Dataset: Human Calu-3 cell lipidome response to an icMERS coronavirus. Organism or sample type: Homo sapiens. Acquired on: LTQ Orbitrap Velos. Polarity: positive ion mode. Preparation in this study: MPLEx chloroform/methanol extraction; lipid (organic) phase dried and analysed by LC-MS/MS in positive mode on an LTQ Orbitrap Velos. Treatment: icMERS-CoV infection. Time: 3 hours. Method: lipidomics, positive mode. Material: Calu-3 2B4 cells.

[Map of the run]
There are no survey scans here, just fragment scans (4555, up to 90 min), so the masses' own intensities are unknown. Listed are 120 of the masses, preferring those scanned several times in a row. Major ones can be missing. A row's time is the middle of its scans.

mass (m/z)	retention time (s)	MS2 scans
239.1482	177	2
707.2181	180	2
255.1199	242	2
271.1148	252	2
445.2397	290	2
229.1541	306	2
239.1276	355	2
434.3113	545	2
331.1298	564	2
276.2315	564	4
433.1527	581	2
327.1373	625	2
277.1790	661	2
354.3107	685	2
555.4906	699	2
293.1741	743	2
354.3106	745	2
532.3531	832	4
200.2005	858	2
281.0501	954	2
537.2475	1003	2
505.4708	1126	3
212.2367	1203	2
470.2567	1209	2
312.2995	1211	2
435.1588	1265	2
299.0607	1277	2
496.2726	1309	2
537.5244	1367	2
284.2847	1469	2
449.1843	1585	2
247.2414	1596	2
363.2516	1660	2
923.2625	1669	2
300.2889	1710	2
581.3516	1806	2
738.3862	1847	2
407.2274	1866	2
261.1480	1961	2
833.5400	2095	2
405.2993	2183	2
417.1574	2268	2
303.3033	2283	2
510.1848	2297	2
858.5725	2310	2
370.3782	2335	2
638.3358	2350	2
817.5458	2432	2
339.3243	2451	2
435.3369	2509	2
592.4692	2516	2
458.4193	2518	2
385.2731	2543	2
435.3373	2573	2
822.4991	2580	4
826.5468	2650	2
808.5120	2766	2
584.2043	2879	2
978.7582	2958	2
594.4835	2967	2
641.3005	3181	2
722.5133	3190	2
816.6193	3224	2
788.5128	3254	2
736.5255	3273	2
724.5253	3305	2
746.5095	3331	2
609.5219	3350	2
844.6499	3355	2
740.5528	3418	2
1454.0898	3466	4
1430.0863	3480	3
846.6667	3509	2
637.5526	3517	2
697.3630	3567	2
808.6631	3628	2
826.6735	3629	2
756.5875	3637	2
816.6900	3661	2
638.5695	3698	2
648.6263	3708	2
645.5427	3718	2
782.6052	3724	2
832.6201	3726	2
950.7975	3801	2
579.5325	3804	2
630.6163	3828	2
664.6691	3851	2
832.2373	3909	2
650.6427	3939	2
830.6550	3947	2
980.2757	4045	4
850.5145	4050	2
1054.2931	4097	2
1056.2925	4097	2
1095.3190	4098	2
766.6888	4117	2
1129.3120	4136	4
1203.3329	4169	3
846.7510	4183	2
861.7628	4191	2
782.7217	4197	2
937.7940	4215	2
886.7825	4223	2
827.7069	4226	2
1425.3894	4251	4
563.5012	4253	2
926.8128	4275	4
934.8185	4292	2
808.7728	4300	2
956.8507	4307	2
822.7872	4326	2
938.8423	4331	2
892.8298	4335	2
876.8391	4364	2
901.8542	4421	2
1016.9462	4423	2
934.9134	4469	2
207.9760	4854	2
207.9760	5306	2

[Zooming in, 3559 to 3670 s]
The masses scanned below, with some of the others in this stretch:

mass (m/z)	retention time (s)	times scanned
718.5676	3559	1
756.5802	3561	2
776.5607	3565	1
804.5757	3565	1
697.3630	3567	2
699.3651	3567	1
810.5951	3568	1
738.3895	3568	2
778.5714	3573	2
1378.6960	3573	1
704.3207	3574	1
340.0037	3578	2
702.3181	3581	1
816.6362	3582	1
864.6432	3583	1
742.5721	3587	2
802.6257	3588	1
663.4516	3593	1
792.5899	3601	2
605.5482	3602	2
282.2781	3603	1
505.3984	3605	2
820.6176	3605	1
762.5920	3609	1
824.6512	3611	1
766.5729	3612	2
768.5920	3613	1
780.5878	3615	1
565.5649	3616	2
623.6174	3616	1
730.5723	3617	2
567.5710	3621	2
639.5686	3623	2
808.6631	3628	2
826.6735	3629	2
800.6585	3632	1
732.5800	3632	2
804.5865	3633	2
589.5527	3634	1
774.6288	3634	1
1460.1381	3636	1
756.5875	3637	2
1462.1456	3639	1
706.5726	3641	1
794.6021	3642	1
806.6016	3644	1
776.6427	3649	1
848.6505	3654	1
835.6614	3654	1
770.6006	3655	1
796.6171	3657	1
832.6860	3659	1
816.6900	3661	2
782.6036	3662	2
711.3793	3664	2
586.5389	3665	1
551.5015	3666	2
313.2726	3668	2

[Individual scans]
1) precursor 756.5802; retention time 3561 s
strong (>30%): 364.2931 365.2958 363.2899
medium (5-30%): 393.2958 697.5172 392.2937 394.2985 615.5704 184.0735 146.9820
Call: No confident match or formula.

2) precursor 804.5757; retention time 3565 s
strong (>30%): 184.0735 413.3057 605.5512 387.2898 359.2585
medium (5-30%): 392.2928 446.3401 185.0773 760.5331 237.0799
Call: Not annotated.

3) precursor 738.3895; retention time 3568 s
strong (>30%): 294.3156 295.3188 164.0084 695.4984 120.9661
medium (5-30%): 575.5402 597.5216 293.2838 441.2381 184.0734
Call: Unassigned.

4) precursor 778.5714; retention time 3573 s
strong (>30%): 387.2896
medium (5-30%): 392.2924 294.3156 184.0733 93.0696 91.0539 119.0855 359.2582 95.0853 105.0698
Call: Composition C45H81NO7P+; not identified further. Estimated probability 1.00. Class: Glycerophospholipids.
Peak formulas, by exact mass:
- m/z 91.0539 C7H7+
- m/z 93.0696 C7H9+
- m/z 95.0853 C7H11+
- m/z 105.0698 C8H9+
- m/z 119.0855 C9H11+
- m/z 184.0733 C5H15NO4P+
- m/z 294.3156 C20H40N+
- m/z 359.2582 C23H35O3+
- m/z 387.2896 C25H39O3+
- m/z 392.2924 C20H43NO4P+

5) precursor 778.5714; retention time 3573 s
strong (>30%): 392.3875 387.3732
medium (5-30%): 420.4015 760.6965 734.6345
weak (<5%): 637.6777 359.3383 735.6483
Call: Composition C45H81NO7P+; not identified further. A better scan would help confirm this. Estimated probability 0.98.
Peak formulas, by exact mass:
- m/z 392.3875 C26H50NO+

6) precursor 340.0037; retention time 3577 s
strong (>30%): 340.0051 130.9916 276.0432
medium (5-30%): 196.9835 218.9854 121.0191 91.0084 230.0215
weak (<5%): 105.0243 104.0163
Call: Tentative formulas, best first: C12H10N3O5S2+ 0.09.

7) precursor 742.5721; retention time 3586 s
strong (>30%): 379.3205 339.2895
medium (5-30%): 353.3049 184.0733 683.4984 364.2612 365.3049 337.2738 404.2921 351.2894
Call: Ion C42H81NO7P+, likely [M+H]+ of C42H80NO7P; structure open. Estimated probability 0.93.
Peak formulas, by exact mass:
- m/z 184.0733 C5H15NO4P+
- m/z 337.2738 C21H37O3+
- m/z 339.2895 C21H39O3+
- m/z 351.2894 C22H39O3+
- m/z 353.3049 C22H41O3+
- m/z 364.2612 C18H39NO4P+
- m/z 365.3049 C23H41O3+
- m/z 379.3205 C24H43O3+
- m/z 404.2921 C21H43NO4P+

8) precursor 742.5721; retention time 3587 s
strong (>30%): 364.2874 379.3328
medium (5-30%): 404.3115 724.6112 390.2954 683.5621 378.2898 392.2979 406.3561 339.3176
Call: Best ion formula, uncertain: C42H81NO7P+. A better scan would help confirm this.

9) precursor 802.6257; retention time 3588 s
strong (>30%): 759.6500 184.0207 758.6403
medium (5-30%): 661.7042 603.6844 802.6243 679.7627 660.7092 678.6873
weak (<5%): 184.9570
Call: Best ion formula, uncertain: C45H89NO8P+. A better scan would help confirm this.

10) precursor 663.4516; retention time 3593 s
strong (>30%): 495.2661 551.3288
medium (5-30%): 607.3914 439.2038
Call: [M+H]+ of C42H63O4P; probably Tris(2,4-di-tert-butylphenyl)phosphate, CC(C)(C)c1ccc(OP(=O)(Oc2ccc(C(C)(C)C)cc2C(C)(C)C)Oc2ccc(C(C)(C)C)cc2C(C)(C)C)c(C(C)(C)C)c1 or a near isomer. Estimated probability 0.75.
Possible structures for C42H63O4P [M+H]+ (probability):
- Tris(2,4-di-tert-butylphenyl)phosphate, CC(C)(C)c1ccc(OP(=O)(Oc2ccc(C(C)(C)C)cc2C(C)(C)C)Oc2ccc(C(C)(C)C)cc2C(C)(C)C)c(C(C)(C)C)c1 (0.40)
- tris(3,5-ditert-butylphenyl) phosphate, CC(C)(C)c1cc(OP(=O)(Oc2cc(C(C)(C)C)cc(C(C)(C)C)c2)Oc2cc(C(C)(C)C)cc(C(C)(C)C)c2)cc(C(C)(C)C)c1 (0.04)
- something else (0.56)
Peak formulas, by exact mass:
- m/z 439.2038 C26H32O4P+
- m/z 495.2661 C30H40O4P+
- m/z 551.3288 C34H48O4P+
- m/z 607.3914 C38H56O4P+

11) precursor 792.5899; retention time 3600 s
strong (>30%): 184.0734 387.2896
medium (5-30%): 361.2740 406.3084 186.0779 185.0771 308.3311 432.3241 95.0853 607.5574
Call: Best ion formula, uncertain: C46H83NO7P+. Estimated probability 0.80.
Peak formulas, by exact mass:
- m/z 95.0853 C7H11+
- m/z 184.0734 C5H15NO4P+
- m/z 308.3311 C21H42N+
- m/z 361.2740 C23H37O3+
- m/z 387.2896 C25H39O3+
- m/z 406.3084 C21H45NO4P+
- m/z 432.3241 C23H47NO4P+

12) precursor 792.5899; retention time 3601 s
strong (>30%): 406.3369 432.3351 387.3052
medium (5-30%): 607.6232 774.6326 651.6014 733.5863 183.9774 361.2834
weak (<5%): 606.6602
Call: Best ion formula, uncertain: C46H83NO7P+. A better scan would help confirm this. Estimated probability 0.78.
Peak formulas, by exact mass:
- m/z 387.3052 C29H39+

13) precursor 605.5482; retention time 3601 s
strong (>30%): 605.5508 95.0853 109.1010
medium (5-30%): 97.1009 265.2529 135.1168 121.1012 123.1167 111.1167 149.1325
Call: Ion C39H73O4+, likely [M+H-H2O]+ of C39H74O5; structure open. Estimated probability 0.95. Class: Glycerolipids.
Peak formulas, by exact mass:
- m/z 95.0853 C7H11+
- m/z 97.1009 C7H13+
- m/z 109.1010 C8H13+
- m/z 111.1167 C8H15+
- m/z 121.1012 C9H13+
- m/z 123.1167 C9H15+
- m/z 135.1168 C10H15+
- m/z 149.1325 C11H17+
- m/z 265.2529 C18H33O+
- m/z 605.5508 precursor

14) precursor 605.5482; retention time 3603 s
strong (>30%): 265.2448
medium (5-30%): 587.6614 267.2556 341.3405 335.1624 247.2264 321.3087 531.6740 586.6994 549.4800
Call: Best ion formula, uncertain: C39H73O4+. A better scan would help confirm this.

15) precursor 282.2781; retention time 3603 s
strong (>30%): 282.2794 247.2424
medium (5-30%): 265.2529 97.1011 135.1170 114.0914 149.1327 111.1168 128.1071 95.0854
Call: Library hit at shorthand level: FA 18:1 amide | C18H35NO | [M+H]+.
Peak formulas, by exact mass:
- m/z 95.0854 C7H11+
- m/z 97.1011 C7H13+
- m/z 111.1168 C8H15+
- m/z 114.0914 C6H12NO+
- m/z 128.1071 C7H14NO+
- m/z 135.1170 C10H15+
- m/z 149.1327 C11H17+
- m/z 247.2424 C18H31+
- m/z 265.2529 C18H33O+
- m/z 282.2794 precursor

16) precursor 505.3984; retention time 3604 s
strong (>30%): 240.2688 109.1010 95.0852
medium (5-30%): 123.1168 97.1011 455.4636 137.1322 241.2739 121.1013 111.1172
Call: Best ion formula, uncertain: C30H53N2O4+. A better scan would help confirm this. Estimated probability 0.71.
Peak formulas, by exact mass:
- m/z 95.0852 C7H11+
- m/z 97.1011 C7H13+
- m/z 109.1010 C8H13+
- m/z 111.1172 C8H15+
- m/z 121.1013 C9H13+
- m/z 123.1168 C9H15+
- m/z 137.1322 C10H17+
- m/z 240.2688 C16H34N+

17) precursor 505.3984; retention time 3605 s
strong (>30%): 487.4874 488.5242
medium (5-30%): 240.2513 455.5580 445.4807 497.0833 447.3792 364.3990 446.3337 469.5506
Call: Best ion formula, uncertain: C30H53N2O4+. A better scan would help confirm this.

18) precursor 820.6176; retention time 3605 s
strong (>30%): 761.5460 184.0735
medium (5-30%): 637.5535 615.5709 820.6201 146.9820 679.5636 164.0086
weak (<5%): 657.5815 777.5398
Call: Best ion formula, uncertain: C46H88NNaO7P+. Another ion of the same compound would help confirm this. Estimated probability 0.50.
Peak formulas, by exact mass:
- m/z 146.9820 C2H5NaO4P+
- m/z 164.0086 C2H8NNaO4P+
- m/z 761.5460 C43H79NaO7P+
- m/z 820.6201 precursor

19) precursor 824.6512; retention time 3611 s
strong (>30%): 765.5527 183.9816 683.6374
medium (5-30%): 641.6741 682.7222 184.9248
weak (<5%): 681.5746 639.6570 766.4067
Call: Best ion formula, uncertain: C48H91NO7P+.

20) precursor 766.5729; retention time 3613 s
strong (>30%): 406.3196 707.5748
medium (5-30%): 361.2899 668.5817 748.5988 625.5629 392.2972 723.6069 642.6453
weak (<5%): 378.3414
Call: Best ion formula, uncertain: C44H81NO7P+. A better scan would help confirm this. Estimated probability 0.77.
Peak formulas, by exact mass:
- m/z 361.2899 C27H37+
- m/z 707.5748 C43H80O5P+

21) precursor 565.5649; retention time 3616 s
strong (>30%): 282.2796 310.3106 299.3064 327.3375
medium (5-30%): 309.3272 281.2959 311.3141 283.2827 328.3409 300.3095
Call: Composition C36H73N2O2+; not identified further. Estimated probability 1.00.
Peak formulas, by exact mass:
- m/z 281.2959 C18H37N2+
- m/z 282.2796 C18H36NO+
- m/z 299.3064 C18H39N2O+
- m/z 309.3272 C20H41N2+
- m/z 310.3106 C20H40NO+
- m/z 327.3375 C20H43N2O+

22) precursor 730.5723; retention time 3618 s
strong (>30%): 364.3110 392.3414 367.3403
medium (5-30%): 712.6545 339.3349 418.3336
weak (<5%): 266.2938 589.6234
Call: Composition C41H81NO7P+; not identified further. A better scan would help confirm this. Estimated probability 0.97.

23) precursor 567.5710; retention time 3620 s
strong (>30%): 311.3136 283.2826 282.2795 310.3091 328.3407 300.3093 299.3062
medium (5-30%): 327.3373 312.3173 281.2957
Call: Composition C36H73N2O2+; not identified further. What was isolated is the M+2 isotope of that ion.

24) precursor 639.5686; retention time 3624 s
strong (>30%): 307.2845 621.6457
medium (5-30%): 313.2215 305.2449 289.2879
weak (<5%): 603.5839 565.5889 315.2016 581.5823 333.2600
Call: Best ion formula, uncertain: C43H75O3+. A better scan would help confirm this. Some main peaks are unassigned, so the spectrum may be mixed.

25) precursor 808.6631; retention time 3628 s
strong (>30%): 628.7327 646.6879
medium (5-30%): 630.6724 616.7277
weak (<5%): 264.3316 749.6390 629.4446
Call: Composition C48H90NO8+; not identified further. A better scan would help confirm this. Some main peaks are unassigned, so the spectrum may be mixed.

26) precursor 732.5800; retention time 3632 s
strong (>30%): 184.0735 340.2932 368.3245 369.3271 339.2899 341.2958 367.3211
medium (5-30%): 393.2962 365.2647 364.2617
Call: Unknown.

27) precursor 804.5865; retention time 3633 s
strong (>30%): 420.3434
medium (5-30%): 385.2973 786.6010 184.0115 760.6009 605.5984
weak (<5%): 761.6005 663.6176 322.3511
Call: Composition C47H83NO7P+; not identified further. A better scan would help confirm this.

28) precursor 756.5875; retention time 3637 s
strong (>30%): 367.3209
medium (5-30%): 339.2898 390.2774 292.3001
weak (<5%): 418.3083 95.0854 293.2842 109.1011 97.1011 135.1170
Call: Composition C43H83NO7P+; not identified further. Estimated probability 0.99.
Peak formulas, by exact mass:
- m/z 292.3001 C20H38N+
- m/z 339.2898 C21H39O3+
- m/z 367.3209 C23H43O3+
- m/z 390.2774 C20H41NO4P+
- m/z 418.3083 C22H45NO4P+

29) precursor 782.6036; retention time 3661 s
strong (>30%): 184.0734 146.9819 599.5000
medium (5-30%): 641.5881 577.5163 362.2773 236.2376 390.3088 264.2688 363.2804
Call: Composition C45H85NO7P+; not identified further. Estimated probability 0.90. Class: Glycerophospholipids.
Peak formulas, by exact mass:
- m/z 184.0734 C5H15NO4P+
- m/z 236.2376 C16H30N+
- m/z 264.2688 C18H34N+
- m/z 641.5881 C43H77O3+

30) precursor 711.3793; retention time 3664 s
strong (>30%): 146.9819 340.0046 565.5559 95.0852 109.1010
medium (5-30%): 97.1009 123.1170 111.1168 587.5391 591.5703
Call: Small ions: 123.1170 C9H15+, 111.1168 C8H15+, 109.1010 C8H13+, 97.1009 C7H13+, 95.0852 C7H11+.

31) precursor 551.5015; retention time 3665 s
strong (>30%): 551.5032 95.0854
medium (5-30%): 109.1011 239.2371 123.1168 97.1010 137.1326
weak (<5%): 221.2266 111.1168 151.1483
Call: Composition C35H67O4+; not identified further. Estimated probability 1.00.
Peak formulas, by exact mass:
- m/z 95.0854 C7H11+
- m/z 97.1010 C7H13+
- m/z 109.1011 C8H13+
- m/z 111.1168 C8H15+
- m/z 123.1168 C9H15+
- m/z 137.1326 C10H17+
- m/z 151.1483 C11H19+
- m/z 221.2266 C16H29+
- m/z 239.2371 C16H31O+
- m/z 551.5032 precursor

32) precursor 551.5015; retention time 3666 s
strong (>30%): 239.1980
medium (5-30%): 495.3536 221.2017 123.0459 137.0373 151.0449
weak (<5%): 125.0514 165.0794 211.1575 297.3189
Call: Best ion formula, uncertain: C35H67O4+. A better scan would help confirm this.

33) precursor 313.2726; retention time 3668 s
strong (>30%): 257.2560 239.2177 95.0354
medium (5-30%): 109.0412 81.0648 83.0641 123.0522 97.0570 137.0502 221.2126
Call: Best ion formula, uncertain: C19H37O3+. A better scan would help confirm this. Some main peaks are unassigned, so the spectrum may be mixed.

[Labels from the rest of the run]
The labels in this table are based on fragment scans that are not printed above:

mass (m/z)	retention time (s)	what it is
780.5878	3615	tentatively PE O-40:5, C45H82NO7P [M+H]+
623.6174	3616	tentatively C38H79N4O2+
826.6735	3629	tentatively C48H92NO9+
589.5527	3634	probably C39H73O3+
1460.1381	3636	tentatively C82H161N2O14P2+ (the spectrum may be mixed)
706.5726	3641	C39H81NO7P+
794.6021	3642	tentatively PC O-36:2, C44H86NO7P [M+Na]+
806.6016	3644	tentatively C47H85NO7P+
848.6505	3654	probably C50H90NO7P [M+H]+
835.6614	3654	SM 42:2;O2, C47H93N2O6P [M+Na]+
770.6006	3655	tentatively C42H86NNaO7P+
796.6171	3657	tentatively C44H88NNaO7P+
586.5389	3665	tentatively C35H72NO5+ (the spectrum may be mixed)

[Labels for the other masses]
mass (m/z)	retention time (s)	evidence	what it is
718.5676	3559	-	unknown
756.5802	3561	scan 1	unknown
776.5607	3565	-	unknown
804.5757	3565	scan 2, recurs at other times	unknown (perhaps background, or a peak's tail)
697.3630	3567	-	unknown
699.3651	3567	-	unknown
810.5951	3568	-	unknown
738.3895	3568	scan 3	unknown
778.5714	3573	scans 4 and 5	C45H81NO7P+
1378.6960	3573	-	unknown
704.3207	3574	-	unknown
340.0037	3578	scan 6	unknown
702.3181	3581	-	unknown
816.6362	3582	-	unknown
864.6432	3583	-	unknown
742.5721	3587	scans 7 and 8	probably C42H80NO7P [M+H]+
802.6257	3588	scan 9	tentatively C45H89NO8P+
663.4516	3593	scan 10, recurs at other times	likely Tris(2,4-di-tert-butylphenyl)phosphate or an isomer, C42H63O4P [M+H]+, usually a lab contaminant (perhaps background, or a peak's tail)
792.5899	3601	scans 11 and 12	tentatively C46H83NO7P+
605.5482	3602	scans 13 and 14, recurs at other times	probably C39H74O5 [M+H-H2O]+ (perhaps background, or a peak's tail)
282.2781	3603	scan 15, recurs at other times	putatively FA 18:1 amide, C18H35NO [M+H]+, usually a lab contaminant (perhaps background, or a peak's tail)
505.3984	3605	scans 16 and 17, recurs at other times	tentatively C30H53N2O4+ (perhaps background, or a peak's tail)
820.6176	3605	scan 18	tentatively C46H88NNaO7P+
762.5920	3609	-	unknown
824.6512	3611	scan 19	tentatively C48H91NO7P+
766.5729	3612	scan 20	tentatively C44H81NO7P+
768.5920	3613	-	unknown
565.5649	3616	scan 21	C36H73N2O2+
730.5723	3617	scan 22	probably C41H81NO7P+
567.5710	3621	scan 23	perhaps an isotope peak of C36H73N2O2+
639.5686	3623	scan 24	tentatively C43H75O3+ (the spectrum may be mixed)
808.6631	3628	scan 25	probably C48H90NO8+ (the spectrum may be mixed)
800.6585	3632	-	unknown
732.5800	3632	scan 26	unknown
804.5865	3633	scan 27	probably C47H83NO7P+
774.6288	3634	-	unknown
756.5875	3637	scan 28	C43H83NO7P+
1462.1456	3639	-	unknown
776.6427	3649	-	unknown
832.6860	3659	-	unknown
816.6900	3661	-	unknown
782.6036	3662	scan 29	C45H85NO7P+
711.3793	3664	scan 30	unknown
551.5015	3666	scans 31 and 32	C35H67O4+
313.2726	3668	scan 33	tentatively C19H37O3+ (the spectrum may be mixed)